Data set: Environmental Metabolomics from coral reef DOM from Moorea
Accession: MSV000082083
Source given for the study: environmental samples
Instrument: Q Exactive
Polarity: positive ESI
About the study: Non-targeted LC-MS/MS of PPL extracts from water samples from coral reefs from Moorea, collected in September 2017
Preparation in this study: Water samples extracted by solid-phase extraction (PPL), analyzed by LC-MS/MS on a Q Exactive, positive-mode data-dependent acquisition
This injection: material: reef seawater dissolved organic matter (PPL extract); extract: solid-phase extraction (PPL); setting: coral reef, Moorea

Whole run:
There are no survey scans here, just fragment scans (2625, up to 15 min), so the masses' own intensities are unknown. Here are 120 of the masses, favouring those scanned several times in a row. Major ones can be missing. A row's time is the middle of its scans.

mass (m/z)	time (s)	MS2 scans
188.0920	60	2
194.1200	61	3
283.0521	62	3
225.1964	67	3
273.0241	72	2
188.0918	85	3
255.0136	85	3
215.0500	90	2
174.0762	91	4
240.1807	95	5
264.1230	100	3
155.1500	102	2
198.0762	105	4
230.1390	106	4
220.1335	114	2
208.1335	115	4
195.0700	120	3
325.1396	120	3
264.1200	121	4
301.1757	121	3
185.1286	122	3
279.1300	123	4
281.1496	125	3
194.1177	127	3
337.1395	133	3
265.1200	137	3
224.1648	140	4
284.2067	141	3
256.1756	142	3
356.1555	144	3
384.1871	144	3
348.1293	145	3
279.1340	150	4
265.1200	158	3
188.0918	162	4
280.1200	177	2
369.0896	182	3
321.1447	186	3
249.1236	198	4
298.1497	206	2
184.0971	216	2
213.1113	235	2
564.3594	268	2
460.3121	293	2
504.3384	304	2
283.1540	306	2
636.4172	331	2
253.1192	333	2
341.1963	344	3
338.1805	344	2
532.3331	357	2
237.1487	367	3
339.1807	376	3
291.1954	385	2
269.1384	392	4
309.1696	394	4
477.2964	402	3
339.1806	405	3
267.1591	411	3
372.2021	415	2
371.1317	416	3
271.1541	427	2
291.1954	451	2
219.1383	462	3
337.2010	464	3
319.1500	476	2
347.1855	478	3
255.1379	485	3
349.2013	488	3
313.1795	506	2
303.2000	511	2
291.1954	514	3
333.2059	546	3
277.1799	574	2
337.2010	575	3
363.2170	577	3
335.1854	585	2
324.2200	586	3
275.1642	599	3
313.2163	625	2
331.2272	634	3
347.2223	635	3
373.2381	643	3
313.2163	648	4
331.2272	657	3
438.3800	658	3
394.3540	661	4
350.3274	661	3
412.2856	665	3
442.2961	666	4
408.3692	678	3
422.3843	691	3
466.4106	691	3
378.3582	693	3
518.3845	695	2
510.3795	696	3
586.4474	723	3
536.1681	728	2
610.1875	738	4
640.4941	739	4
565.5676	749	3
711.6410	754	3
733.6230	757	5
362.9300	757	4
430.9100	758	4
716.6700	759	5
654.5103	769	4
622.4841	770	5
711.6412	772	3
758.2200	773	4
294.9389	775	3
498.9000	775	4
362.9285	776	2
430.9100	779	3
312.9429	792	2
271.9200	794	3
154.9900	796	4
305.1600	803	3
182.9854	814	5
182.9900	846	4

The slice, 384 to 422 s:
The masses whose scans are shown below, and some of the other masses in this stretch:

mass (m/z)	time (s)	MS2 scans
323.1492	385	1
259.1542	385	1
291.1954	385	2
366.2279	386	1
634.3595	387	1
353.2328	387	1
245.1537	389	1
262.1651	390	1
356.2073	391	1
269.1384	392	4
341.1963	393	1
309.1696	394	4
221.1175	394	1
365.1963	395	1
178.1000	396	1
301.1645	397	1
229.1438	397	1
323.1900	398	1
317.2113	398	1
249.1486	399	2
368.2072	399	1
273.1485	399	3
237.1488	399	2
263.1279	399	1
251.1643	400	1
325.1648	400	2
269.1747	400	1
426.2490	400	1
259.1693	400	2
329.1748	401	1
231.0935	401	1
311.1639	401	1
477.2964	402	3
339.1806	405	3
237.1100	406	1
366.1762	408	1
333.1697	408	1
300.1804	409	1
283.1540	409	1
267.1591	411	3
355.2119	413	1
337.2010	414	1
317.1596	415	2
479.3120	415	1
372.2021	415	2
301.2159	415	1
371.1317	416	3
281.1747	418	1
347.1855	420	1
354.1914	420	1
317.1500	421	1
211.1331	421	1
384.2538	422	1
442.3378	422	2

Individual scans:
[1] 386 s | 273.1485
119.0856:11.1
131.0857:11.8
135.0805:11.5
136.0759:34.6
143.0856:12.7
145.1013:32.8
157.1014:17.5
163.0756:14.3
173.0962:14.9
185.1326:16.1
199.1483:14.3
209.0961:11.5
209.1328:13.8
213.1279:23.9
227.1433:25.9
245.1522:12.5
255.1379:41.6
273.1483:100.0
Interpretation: Ion formula C17H21O3+; adduct and structure open. Estimated probability 0.99.
Assigned peaks:
m/z 273.1483 C17H21O3+ (precursor)
m/z 255.1379 C17H19O2+
m/z 227.1433 C16H19O+
m/z 213.1279 C15H17O+
m/z 209.1328 C16H17+
m/z 209.0961 C15H13O+
m/z 199.1483 C15H19+
m/z 185.1326 C14H17+
m/z 173.0962 C12H13O+
m/z 163.0756 C10H11O2+
m/z 157.1014 C12H13+
m/z 143.0856 C11H11+
m/z 135.0805 C9H11O+
m/z 119.0856 C9H11+

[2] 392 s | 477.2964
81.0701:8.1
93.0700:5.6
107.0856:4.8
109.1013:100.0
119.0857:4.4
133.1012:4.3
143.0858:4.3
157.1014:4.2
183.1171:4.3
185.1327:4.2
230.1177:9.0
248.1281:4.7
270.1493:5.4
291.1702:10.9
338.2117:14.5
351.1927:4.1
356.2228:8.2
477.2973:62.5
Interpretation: C26H41N2O6+; most likely C26H40N2O6 as [M+H]+. No structure assigned. Estimated probability 0.81.
Assigned peaks:
m/z 477.2973 C26H41N2O6+ (precursor)
m/z 356.2228 C22H30NO3+
m/z 351.1927 C18H27N2O5+
m/z 291.1702 C16H23N2O3+
m/z 270.1493 C17H20NO2+
m/z 248.1281 C14H18NO3+
m/z 230.1177 C14H16NO2+
m/z 185.1327 C14H17+
m/z 183.1171 C14H15+
m/z 157.1014 C12H13+
m/z 143.0858 C11H11+
m/z 133.1012 C10H13+
m/z 119.0857 C9H11+
m/z 109.1013 C8H13+
m/z 107.0856 C8H11+
m/z 93.0700 C7H9+
m/z 81.0701 C6H9+

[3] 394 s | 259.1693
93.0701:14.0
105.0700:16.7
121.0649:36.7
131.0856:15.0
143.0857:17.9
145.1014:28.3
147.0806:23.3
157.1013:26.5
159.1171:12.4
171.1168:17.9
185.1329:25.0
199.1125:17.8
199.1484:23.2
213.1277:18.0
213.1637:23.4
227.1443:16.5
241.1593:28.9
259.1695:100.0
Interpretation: Ion formula C17H23O2+; adduct and structure open. Estimated probability 1.00.
Assigned peaks:
m/z 259.1695 C17H23O2+ (precursor)
m/z 241.1593 C17H21O+
m/z 227.1443 C16H19O+
m/z 213.1637 C16H21+
m/z 213.1277 C15H17O+
m/z 199.1484 C15H19+
m/z 199.1125 C14H15O+
m/z 185.1329 C14H17+
m/z 171.1168 C13H15+
m/z 159.1171 C12H15+
m/z 157.1013 C12H13+
m/z 147.0806 C10H11O+
m/z 143.0857 C11H11+
m/z 121.0649 C8H9O+
m/z 105.0700 C8H9+
m/z 93.0701 C7H9+

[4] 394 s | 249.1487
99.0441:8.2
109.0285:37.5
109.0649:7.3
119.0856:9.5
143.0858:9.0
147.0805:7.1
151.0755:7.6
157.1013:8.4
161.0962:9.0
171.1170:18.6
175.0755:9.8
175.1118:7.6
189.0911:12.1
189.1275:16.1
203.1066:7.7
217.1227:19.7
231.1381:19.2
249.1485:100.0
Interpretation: C15H21O3+; most likely C15H20O3 as [M+H]+. No structure assigned. Estimated probability 0.81.
Assigned peaks:
m/z 249.1485 C15H21O3+ (precursor)
m/z 231.1381 C15H19O2+
m/z 217.1227 C14H17O2+
m/z 203.1066 C13H15O2+
m/z 189.1275 C13H17O+
m/z 189.0911 C12H13O2+
m/z 175.1118 C12H15O+
m/z 175.0755 C11H11O2+
m/z 171.1170 C13H15+
m/z 161.0962 C11H13O+
m/z 157.1013 C12H13+
m/z 151.0755 C9H11O2+
m/z 147.0805 C10H11O+
m/z 143.0858 C11H11+
m/z 119.0856 C9H11+
m/z 109.0649 C7H9O+
m/z 109.0285 C6H5O2+
m/z 99.0441 C5H7O2+

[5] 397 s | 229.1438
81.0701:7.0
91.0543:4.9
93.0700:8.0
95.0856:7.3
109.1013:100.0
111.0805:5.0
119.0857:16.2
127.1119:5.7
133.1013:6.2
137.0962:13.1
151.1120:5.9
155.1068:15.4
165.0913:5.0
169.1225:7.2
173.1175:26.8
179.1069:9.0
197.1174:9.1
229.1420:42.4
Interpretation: C12H21O4+; most likely C12H20O4 as [M+H]+. No structure assigned. Estimated probability 0.88.
Assigned peaks:
m/z 229.1420 C12H21O4+ (precursor)
m/z 197.1174 C11H17O3+
m/z 179.1069 C11H15O2+
m/z 173.1175 C9H17O3+
m/z 169.1225 C10H17O2+
m/z 165.0913 C10H13O2+
m/z 155.1068 C9H15O2+
m/z 151.1120 C10H15O+
m/z 137.0962 C9H13O+
m/z 133.1013 C10H13+
m/z 127.1119 C8H15O+
m/z 119.0857 C9H11+
m/z 111.0805 C7H11O+
m/z 109.1013 C8H13+
m/z 95.0856 C7H11+
m/z 93.0700 C7H9+
m/z 91.0543 C7H7+
m/z 81.0701 C6H9+

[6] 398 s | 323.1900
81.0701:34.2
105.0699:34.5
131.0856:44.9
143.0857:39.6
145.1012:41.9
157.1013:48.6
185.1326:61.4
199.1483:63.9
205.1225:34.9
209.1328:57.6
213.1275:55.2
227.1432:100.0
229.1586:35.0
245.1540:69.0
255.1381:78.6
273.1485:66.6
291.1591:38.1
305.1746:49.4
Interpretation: Small ions: 157.1013 C12H13+, 143.0857 C11H11+, 105.0699 C8H9+, 81.0701 C6H9+.

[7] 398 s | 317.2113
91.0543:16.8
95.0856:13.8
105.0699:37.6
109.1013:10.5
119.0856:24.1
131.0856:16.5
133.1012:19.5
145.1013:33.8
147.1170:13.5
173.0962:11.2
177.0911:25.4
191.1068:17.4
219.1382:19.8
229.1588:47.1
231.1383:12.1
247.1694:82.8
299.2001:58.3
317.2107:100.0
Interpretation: Ion formula C20H29O3+; adduct and structure open. Estimated probability 1.00.
Assigned peaks:
m/z 317.2107 C20H29O3+ (precursor)
m/z 299.2001 C20H27O2+
m/z 247.1694 C16H23O2+
m/z 231.1383 C15H19O2+
m/z 229.1588 C16H21O+
m/z 219.1382 C14H19O2+
m/z 191.1068 C12H15O2+
m/z 177.0911 C11H13O2+
m/z 173.0962 C12H13O+
m/z 147.1170 C11H15+
m/z 133.1012 C10H13+
m/z 119.0856 C9H11+
m/z 109.1013 C8H13+
m/z 105.0699 C8H9+
m/z 95.0856 C7H11+
m/z 91.0543 C7H7+

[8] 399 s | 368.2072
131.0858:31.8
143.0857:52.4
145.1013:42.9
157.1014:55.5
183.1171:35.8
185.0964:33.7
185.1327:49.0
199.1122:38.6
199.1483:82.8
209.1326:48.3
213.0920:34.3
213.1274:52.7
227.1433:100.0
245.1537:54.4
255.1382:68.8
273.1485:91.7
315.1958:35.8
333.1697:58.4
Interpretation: C19H30NO6+; most likely C19H26O6 as [M+NH4]+. No structure assigned. Estimated probability 0.97.
Assigned peaks:
m/z 333.1697 C19H25O5+
m/z 273.1485 C17H21O3+
m/z 255.1382 C17H19O2+
m/z 245.1537 C16H21O2+
m/z 227.1433 C16H19O+
m/z 209.1326 C16H17+
m/z 199.1483 C15H19+
m/z 199.1122 C14H15O+
m/z 185.1327 C14H17+
m/z 185.0964 C13H13O+
m/z 183.1171 C14H15+
m/z 157.1014 C12H13+
m/z 143.0857 C11H11+

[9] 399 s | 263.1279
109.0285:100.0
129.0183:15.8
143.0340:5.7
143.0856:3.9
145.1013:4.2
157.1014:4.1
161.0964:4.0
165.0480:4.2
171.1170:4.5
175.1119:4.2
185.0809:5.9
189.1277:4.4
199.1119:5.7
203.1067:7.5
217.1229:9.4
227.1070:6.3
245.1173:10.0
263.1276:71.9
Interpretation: Ion formula C15H19O4+; adduct and structure open. Estimated probability 1.00.
Assigned peaks:
m/z 263.1276 C15H19O4+ (precursor)
m/z 245.1173 C15H17O3+
m/z 227.1070 C15H15O2+
m/z 217.1229 C14H17O2+
m/z 203.1067 C13H15O2+
m/z 199.1119 C14H15O+
m/z 189.1277 C13H17O+
m/z 185.0809 C9H13O4+
m/z 175.1119 C12H15O+
m/z 171.1170 C13H15+
m/z 161.0964 C11H13O+
m/z 157.1014 C12H13+
m/z 143.0340 C6H7O4+
m/z 129.0183 C5H5O4+
m/z 109.0285 C6H5O2+

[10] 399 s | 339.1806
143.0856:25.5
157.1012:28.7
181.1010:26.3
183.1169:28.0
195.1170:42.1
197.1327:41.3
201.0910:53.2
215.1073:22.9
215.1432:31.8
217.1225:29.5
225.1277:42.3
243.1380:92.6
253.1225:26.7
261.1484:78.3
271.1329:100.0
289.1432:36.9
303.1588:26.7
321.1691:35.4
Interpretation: C18H27O6+; most likely C18H26O6 as [M+H]+. No structure assigned. Estimated probability 0.95.
Assigned peaks:
m/z 321.1691 C18H25O5+
m/z 303.1588 C18H23O4+
m/z 289.1432 C17H21O4+
m/z 271.1329 C17H19O3+
m/z 261.1484 C16H21O3+
m/z 253.1225 C17H17O2+
m/z 243.1380 C16H19O2+
m/z 225.1277 C16H17O+
m/z 217.1225 C14H17O2+
m/z 215.1432 C15H19O+
m/z 197.1327 C15H17+
m/z 195.1170 C15H15+
m/z 183.1169 C14H15+
m/z 181.1010 C14H13+
m/z 157.1012 C12H13+
m/z 143.0856 C11H11+

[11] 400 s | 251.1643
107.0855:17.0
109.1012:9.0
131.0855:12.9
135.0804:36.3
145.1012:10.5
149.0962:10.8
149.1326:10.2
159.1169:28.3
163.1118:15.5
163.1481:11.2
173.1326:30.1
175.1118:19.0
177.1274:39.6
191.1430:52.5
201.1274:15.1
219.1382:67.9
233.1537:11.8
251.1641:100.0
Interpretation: Ion formula C15H23O3+; adduct and structure open. Estimated probability 1.00.
Assigned peaks:
m/z 251.1641 C15H23O3+ (precursor)
m/z 233.1537 C15H21O2+
m/z 219.1382 C14H19O2+
m/z 201.1274 C14H17O+
m/z 191.1430 C13H19O+
m/z 177.1274 C12H17O+
m/z 175.1118 C12H15O+
m/z 173.1326 C13H17+
m/z 163.1481 C12H19+
m/z 163.1118 C11H15O+
m/z 159.1169 C12H15+
m/z 149.1326 C11H17+
m/z 149.0962 C10H13O+
m/z 135.0804 C9H11O+
m/z 109.1012 C8H13+
m/z 107.0855 C8H11+

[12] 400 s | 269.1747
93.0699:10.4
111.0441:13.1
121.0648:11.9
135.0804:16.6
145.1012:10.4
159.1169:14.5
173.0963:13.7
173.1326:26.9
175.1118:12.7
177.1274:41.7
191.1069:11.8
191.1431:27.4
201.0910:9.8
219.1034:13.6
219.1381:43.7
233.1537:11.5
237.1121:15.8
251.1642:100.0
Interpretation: C15H25O4+; most likely C15H24O4 as [M+H]+. No structure assigned. Estimated probability 0.97.
Assigned peaks:
m/z 251.1642 C15H23O3+
m/z 233.1537 C15H21O2+
m/z 219.1381 C14H19O2+
m/z 191.1431 C13H19O+
m/z 191.1069 C12H15O2+
m/z 177.1274 C12H17O+
m/z 175.1118 C12H15O+
m/z 173.1326 C13H17+
m/z 173.0963 C12H13O+
m/z 159.1169 C12H15+
m/z 135.0804 C9H11O+
m/z 121.0648 C8H9O+
m/z 111.0441 C6H7O2+
m/z 93.0699 C7H9+

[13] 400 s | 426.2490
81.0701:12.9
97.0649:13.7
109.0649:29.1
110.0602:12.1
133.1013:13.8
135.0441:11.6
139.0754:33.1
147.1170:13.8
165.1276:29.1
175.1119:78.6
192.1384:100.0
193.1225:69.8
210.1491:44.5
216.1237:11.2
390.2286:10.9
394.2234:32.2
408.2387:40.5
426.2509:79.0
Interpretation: Ion formula C22H36NO7+; adduct and structure open. Estimated probability 0.99.
Assigned peaks:
m/z 426.2509 C22H36NO7+ (precursor)
m/z 408.2387 C22H34NO6+
m/z 394.2234 C21H32NO6+
m/z 390.2286 C22H32NO5+
m/z 216.1237 C10H18NO4+
m/z 210.1491 C12H20NO2+
m/z 193.1225 C12H17O2+
m/z 192.1384 C12H18NO+
m/z 175.1119 C12H15O+
m/z 165.1276 C11H17O+
m/z 147.1170 C11H15+
m/z 139.0754 C8H11O2+
m/z 135.0441 C8H7O2+
m/z 133.1013 C10H13+
m/z 110.0602 C6H8NO+
m/z 109.0649 C7H9O+
m/z 97.0649 C6H9O+
m/z 81.0701 C6H9+

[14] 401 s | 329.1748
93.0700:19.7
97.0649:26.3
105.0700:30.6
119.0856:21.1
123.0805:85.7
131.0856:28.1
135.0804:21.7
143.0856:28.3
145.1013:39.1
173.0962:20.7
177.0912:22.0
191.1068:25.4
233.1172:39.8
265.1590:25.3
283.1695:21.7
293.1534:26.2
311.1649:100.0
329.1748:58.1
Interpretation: Ion formula C20H25O4+; adduct and structure open. Estimated probability 1.00.
Assigned peaks:
m/z 329.1748 C20H25O4+ (precursor)
m/z 311.1649 C20H23O3+
m/z 293.1534 C20H21O2+
m/z 283.1695 C19H23O2+
m/z 265.1590 C19H21O+
m/z 233.1172 C14H17O3+
m/z 191.1068 C12H15O2+
m/z 177.0912 C11H13O2+
m/z 173.0962 C12H13O+
m/z 143.0856 C11H11+
m/z 135.0804 C9H11O+
m/z 123.0805 C8H11O+
m/z 119.0856 C9H11+
m/z 105.0700 C8H9+
m/z 97.0649 C6H9O+
m/z 93.0700 C7H9+

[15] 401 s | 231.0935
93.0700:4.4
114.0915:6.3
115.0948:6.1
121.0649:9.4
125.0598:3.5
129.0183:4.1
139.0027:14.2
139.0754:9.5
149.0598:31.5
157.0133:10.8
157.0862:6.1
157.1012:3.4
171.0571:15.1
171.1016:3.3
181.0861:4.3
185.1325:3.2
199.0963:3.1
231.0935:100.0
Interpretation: Ion formula probably C14H16OP+. A better scan would help confirm this.

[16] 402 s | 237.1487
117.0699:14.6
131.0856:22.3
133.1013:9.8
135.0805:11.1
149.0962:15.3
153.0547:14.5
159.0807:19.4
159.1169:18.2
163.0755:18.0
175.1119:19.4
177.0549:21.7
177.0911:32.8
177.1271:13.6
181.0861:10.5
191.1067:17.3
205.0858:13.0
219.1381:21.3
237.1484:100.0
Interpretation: Ion formula C14H21O3+; adduct and structure open. Estimated probability 1.00.
Assigned peaks:
m/z 237.1484 C14H21O3+ (precursor)
m/z 219.1381 C14H19O2+
m/z 191.1067 C12H15O2+
m/z 181.0861 C10H13O3+
m/z 177.1271 C12H17O+
m/z 177.0911 C11H13O2+
m/z 175.1119 C12H15O+
m/z 163.0755 C10H11O2+
m/z 159.1169 C12H15+
m/z 159.0807 C11H11O+
m/z 153.0547 C8H9O3+
m/z 149.0962 C10H13O+
m/z 135.0805 C9H11O+
m/z 133.1013 C10H13+
m/z 117.0699 C9H9+

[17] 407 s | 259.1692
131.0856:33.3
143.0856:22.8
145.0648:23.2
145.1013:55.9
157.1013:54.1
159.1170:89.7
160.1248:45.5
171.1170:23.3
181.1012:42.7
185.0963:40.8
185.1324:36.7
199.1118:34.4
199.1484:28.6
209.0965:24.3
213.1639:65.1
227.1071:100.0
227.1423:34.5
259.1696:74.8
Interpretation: Ion formula C17H23O2+; adduct and structure open. Estimated probability 1.00.
Assigned peaks:
m/z 259.1696 C17H23O2+ (precursor)
m/z 213.1639 C16H21+
m/z 199.1484 C15H19+
m/z 199.1118 C14H15O+
m/z 185.1324 C14H17+
m/z 185.0963 C13H13O+
m/z 181.1012 C14H13+
m/z 171.1170 C13H15+
m/z 160.1248 C12H16+•
m/z 159.1170 C12H15+
m/z 157.1013 C12H13+
m/z 145.0648 C10H9O+
m/z 143.0856 C11H11+

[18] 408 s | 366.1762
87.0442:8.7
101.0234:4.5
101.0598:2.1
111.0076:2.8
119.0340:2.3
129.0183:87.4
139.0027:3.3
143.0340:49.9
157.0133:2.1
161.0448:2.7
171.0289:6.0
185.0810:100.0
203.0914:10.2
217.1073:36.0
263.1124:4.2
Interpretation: C15H28NO9+; most likely C15H24O9 as [M+NH4]+. No structure assigned. Estimated probability 0.98. Likely class: Carboxylic acids and derivatives.
Assigned peaks:
m/z 263.1124 C11H19O7+
m/z 217.1073 C10H17O5+
m/z 203.0914 C9H15O5+
m/z 185.0810 C9H13O4+
m/z 171.0289 C7H7O5+
m/z 143.0340 C6H7O4+
m/z 129.0183 C5H5O4+
m/z 101.0234 C4H5O3+
m/z 87.0442 C4H7O2+

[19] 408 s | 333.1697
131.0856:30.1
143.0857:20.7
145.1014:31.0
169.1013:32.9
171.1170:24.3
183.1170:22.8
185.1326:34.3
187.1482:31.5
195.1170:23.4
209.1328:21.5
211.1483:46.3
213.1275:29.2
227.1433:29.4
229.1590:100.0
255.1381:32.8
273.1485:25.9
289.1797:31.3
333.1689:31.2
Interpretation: Ion formula C19H25O5+; adduct and structure open. Estimated probability 1.00.
Assigned peaks:
m/z 333.1689 C19H25O5+ (precursor)
m/z 289.1797 C18H25O3+
m/z 273.1485 C17H21O3+
m/z 255.1381 C17H19O2+
m/z 229.1590 C16H21O+
m/z 227.1433 C16H19O+
m/z 213.1275 C15H17O+
m/z 211.1483 C16H19+
m/z 209.1328 C16H17+
m/z 195.1170 C15H15+
m/z 187.1482 C14H19+
m/z 185.1326 C14H17+
m/z 183.1170 C14H15+
m/z 171.1170 C13H15+
m/z 169.1013 C13H13+
m/z 143.0857 C11H11+

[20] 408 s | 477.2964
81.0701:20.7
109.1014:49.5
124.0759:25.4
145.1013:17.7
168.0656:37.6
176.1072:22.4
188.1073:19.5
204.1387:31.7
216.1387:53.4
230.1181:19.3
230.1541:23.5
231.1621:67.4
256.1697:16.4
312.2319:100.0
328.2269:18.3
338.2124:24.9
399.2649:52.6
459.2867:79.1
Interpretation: C26H41N2O6+; most likely C26H40N2O6 as [M+H]+. No structure assigned. Estimated probability 0.85.
Assigned peaks:
m/z 459.2867 C26H39N2O5+
m/z 399.2649 C24H35N2O3+
m/z 328.2269 C21H30NO2+
m/z 312.2319 C21H30NO+
m/z 256.1697 C17H22NO+
m/z 231.1621 C15H21NO+•
m/z 230.1541 C15H20NO+
m/z 230.1181 C14H16NO2+
m/z 216.1387 C14H18NO+
m/z 204.1387 C13H18NO+
m/z 188.1073 C12H14NO+
m/z 176.1072 C11H14NO+
m/z 168.0656 C8H10NO3+
m/z 124.0759 C7H10NO+
m/z 109.1014 C8H13+
m/z 81.0701 C6H9+

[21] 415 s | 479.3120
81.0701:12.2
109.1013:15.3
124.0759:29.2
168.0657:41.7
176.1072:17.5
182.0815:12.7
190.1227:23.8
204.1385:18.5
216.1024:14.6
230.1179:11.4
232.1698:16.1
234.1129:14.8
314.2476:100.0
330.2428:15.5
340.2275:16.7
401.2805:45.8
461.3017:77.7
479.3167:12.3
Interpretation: Ion formula C26H43N2O6+; adduct and structure open. Estimated probability 1.00.
Assigned peaks:
m/z 479.3167 C26H43N2O6+ (precursor)
m/z 461.3017 C26H41N2O5+
m/z 401.2805 C24H37N2O3+
m/z 330.2428 C21H32NO2+
m/z 314.2476 C21H32NO+
m/z 234.1129 C13H16NO3+
m/z 232.1698 C15H22NO+
m/z 230.1179 C14H16NO2+
m/z 216.1024 C13H14NO2+
m/z 204.1385 C13H18NO+
m/z 190.1227 C12H16NO+
m/z 182.0815 C9H12NO3+
m/z 176.1072 C11H14NO+
m/z 168.0657 C8H10NO3+
m/z 124.0759 C7H10NO+
m/z 109.1013 C8H13+
m/z 81.0701 C6H9+

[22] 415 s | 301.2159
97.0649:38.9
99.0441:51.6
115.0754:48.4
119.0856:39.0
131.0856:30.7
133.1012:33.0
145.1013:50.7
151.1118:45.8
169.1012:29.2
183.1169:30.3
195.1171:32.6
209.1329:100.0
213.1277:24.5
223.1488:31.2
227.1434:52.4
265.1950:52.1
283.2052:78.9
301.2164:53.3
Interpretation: Ion formula C20H29O2+; adduct and structure open. Estimated probability 1.00.
Assigned peaks:
m/z 301.2164 C20H29O2+ (precursor)
m/z 283.2052 C20H27O+
m/z 265.1950 C20H25+
m/z 227.1434 C16H19O+
m/z 223.1488 C17H19+
m/z 213.1277 C15H17O+
m/z 183.1169 C14H15+
m/z 169.1012 C13H13+
m/z 151.1118 C10H15O+
m/z 133.1012 C10H13+
m/z 119.0856 C9H11+
m/z 115.0754 C6H11O2+
m/z 99.0441 C5H7O2+
m/z 97.0649 C6H9O+

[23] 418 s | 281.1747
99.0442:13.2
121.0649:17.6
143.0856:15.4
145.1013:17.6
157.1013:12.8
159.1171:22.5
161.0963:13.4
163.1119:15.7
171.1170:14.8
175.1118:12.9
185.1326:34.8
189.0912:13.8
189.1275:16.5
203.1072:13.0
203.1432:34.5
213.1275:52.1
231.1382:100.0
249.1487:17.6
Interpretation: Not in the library, but it fragments like 5,8-Dihydroxy-3,5,8-trimethyl-4a,5,6,7,7a,8,9,9a-octahydroazuleno[6,5-b]furan-2(4H)-one (CC1=C2CC3C(CCC3(C)O)C(C)(O)CC2OC1=O) offset by +14.0157 = +CH2. 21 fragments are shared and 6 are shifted. That gives C16H24O4 ([M+H]+). The scaffold is a hypothesis.
Assigned peaks:
m/z 249.1487 C15H21O3+
m/z 231.1382 C15H19O2+
m/z 213.1275 C15H17O+
m/z 203.1432 C14H19O+
m/z 203.1072 C13H15O2+
m/z 189.1275 C13H17O+
m/z 185.1326 C14H17+
m/z 175.1118 C12H15O+
m/z 171.1170 C13H15+
m/z 161.0963 C11H13O+
m/z 159.1171 C12H15+
m/z 143.0856 C11H11+

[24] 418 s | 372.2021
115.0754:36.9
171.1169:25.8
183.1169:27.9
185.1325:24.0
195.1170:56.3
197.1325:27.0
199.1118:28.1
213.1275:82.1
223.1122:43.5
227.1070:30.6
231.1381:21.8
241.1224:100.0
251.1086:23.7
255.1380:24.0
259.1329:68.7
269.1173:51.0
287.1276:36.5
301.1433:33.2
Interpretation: Ion formula C18H30NO7+; adduct and structure open. Estimated probability 0.99.
Assigned peaks:
m/z 301.1433 C18H21O4+
m/z 287.1276 C17H19O4+
m/z 269.1173 C17H17O3+
m/z 259.1329 C16H19O3+
m/z 255.1380 C17H19O2+
m/z 241.1224 C16H17O2+
m/z 231.1381 C15H19O2+
m/z 227.1070 C15H15O2+
m/z 223.1122 C16H15O+
m/z 213.1275 C15H17O+
m/z 199.1118 C14H15O+
m/z 197.1325 C15H17+
m/z 195.1170 C15H15+
m/z 185.1325 C14H17+
m/z 183.1169 C14H15+
m/z 171.1169 C13H15+
m/z 115.0754 C6H11O2+

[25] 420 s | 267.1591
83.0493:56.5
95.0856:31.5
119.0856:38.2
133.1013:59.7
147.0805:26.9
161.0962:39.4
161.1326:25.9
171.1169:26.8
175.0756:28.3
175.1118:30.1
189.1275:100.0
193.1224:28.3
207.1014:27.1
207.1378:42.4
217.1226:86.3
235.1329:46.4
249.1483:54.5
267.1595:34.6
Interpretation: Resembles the [M+H]+ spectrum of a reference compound (CC1C(=O)OC2C1CCC1(C)C(=O)C(=O)C(O)C(C)C21, m/z 281.1384); the precursor differs by +H2 -O. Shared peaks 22, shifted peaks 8. So [M+H]+ of C15H22O4. The scaffold is a hypothesis.
Assigned peaks:
m/z 267.1595 C15H23O4+ (precursor)
m/z 249.1483 C15H21O3+
m/z 235.1329 C14H19O3+
m/z 217.1226 C14H17O2+
m/z 207.1378 C13H19O2+
m/z 189.1275 C13H17O+
m/z 175.1118 C12H15O+
m/z 171.1169 C13H15+
m/z 161.1326 C12H17+
m/z 161.0962 C11H13O+
m/z 147.0805 C10H11O+
m/z 133.1013 C10H13+
m/z 119.0856 C9H11+
m/z 95.0856 C7H11+
m/z 83.0493 C5H7O+

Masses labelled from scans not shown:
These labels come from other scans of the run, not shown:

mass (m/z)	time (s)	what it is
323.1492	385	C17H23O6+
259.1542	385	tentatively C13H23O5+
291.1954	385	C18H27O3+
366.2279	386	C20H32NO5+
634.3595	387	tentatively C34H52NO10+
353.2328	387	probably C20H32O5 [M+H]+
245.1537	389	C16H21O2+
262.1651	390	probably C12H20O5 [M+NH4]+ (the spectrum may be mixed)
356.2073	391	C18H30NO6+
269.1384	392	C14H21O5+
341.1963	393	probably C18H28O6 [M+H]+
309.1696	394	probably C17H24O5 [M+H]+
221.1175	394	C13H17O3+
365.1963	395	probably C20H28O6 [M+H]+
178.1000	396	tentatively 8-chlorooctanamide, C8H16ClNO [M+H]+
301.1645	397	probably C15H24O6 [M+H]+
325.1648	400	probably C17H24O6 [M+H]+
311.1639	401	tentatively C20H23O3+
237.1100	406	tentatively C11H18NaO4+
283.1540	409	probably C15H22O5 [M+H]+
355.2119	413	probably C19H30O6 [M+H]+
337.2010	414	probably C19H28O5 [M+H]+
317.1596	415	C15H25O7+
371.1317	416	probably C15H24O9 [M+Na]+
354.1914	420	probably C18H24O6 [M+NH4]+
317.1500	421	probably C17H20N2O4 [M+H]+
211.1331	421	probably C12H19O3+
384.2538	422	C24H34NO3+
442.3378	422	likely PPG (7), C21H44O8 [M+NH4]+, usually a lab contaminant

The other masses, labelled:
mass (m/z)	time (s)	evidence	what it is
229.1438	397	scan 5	probably C12H20O4 [M+H]+
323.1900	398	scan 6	unknown
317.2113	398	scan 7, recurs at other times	C20H29O3+ (perhaps background, or a peak's tail)
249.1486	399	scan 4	probably C15H20O3 [M+H]+
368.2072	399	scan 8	probably C19H26O6 [M+NH4]+
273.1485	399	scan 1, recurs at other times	C17H21O3+ (perhaps background, or a peak's tail)
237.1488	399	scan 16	C14H21O3+
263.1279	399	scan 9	C15H19O4+
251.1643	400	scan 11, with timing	probably [M+H-H2O]+ of the molecule that gives 269.1747 (C15H24O4)
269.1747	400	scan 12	probably C15H24O4 [M+H]+
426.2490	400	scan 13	C22H36NO7+
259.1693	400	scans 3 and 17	C17H23O2+
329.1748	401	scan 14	C20H25O4+
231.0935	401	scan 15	tentatively C14H16OP+
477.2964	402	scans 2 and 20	probably C26H40N2O6 [M+H]+
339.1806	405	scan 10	probably C18H26O6 [M+H]+
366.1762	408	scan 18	probably C15H24O9 [M+NH4]+
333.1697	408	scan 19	C19H25O5+
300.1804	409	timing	probably [M+NH4]+ of the molecule that gives 283.1540 (C15H22O5)
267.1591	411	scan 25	probably C15H22O4 [M+H]+
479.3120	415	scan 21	C26H43N2O6+
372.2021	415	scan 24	C18H30NO7+
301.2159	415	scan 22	C20H29O2+
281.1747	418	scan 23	probably C16H24O4 [M+H]+
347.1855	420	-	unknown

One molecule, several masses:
- At 400 s, 2 masses probably come from one molecule, C15H24O4: 269.1747 [M+H]+ and 251.1643 [M+H-H2O]+.
- At 409 s, 2 masses probably come from one molecule, C15H22O5: 283.1540 [M+H]+ and 300.1804 [M+NH4]+.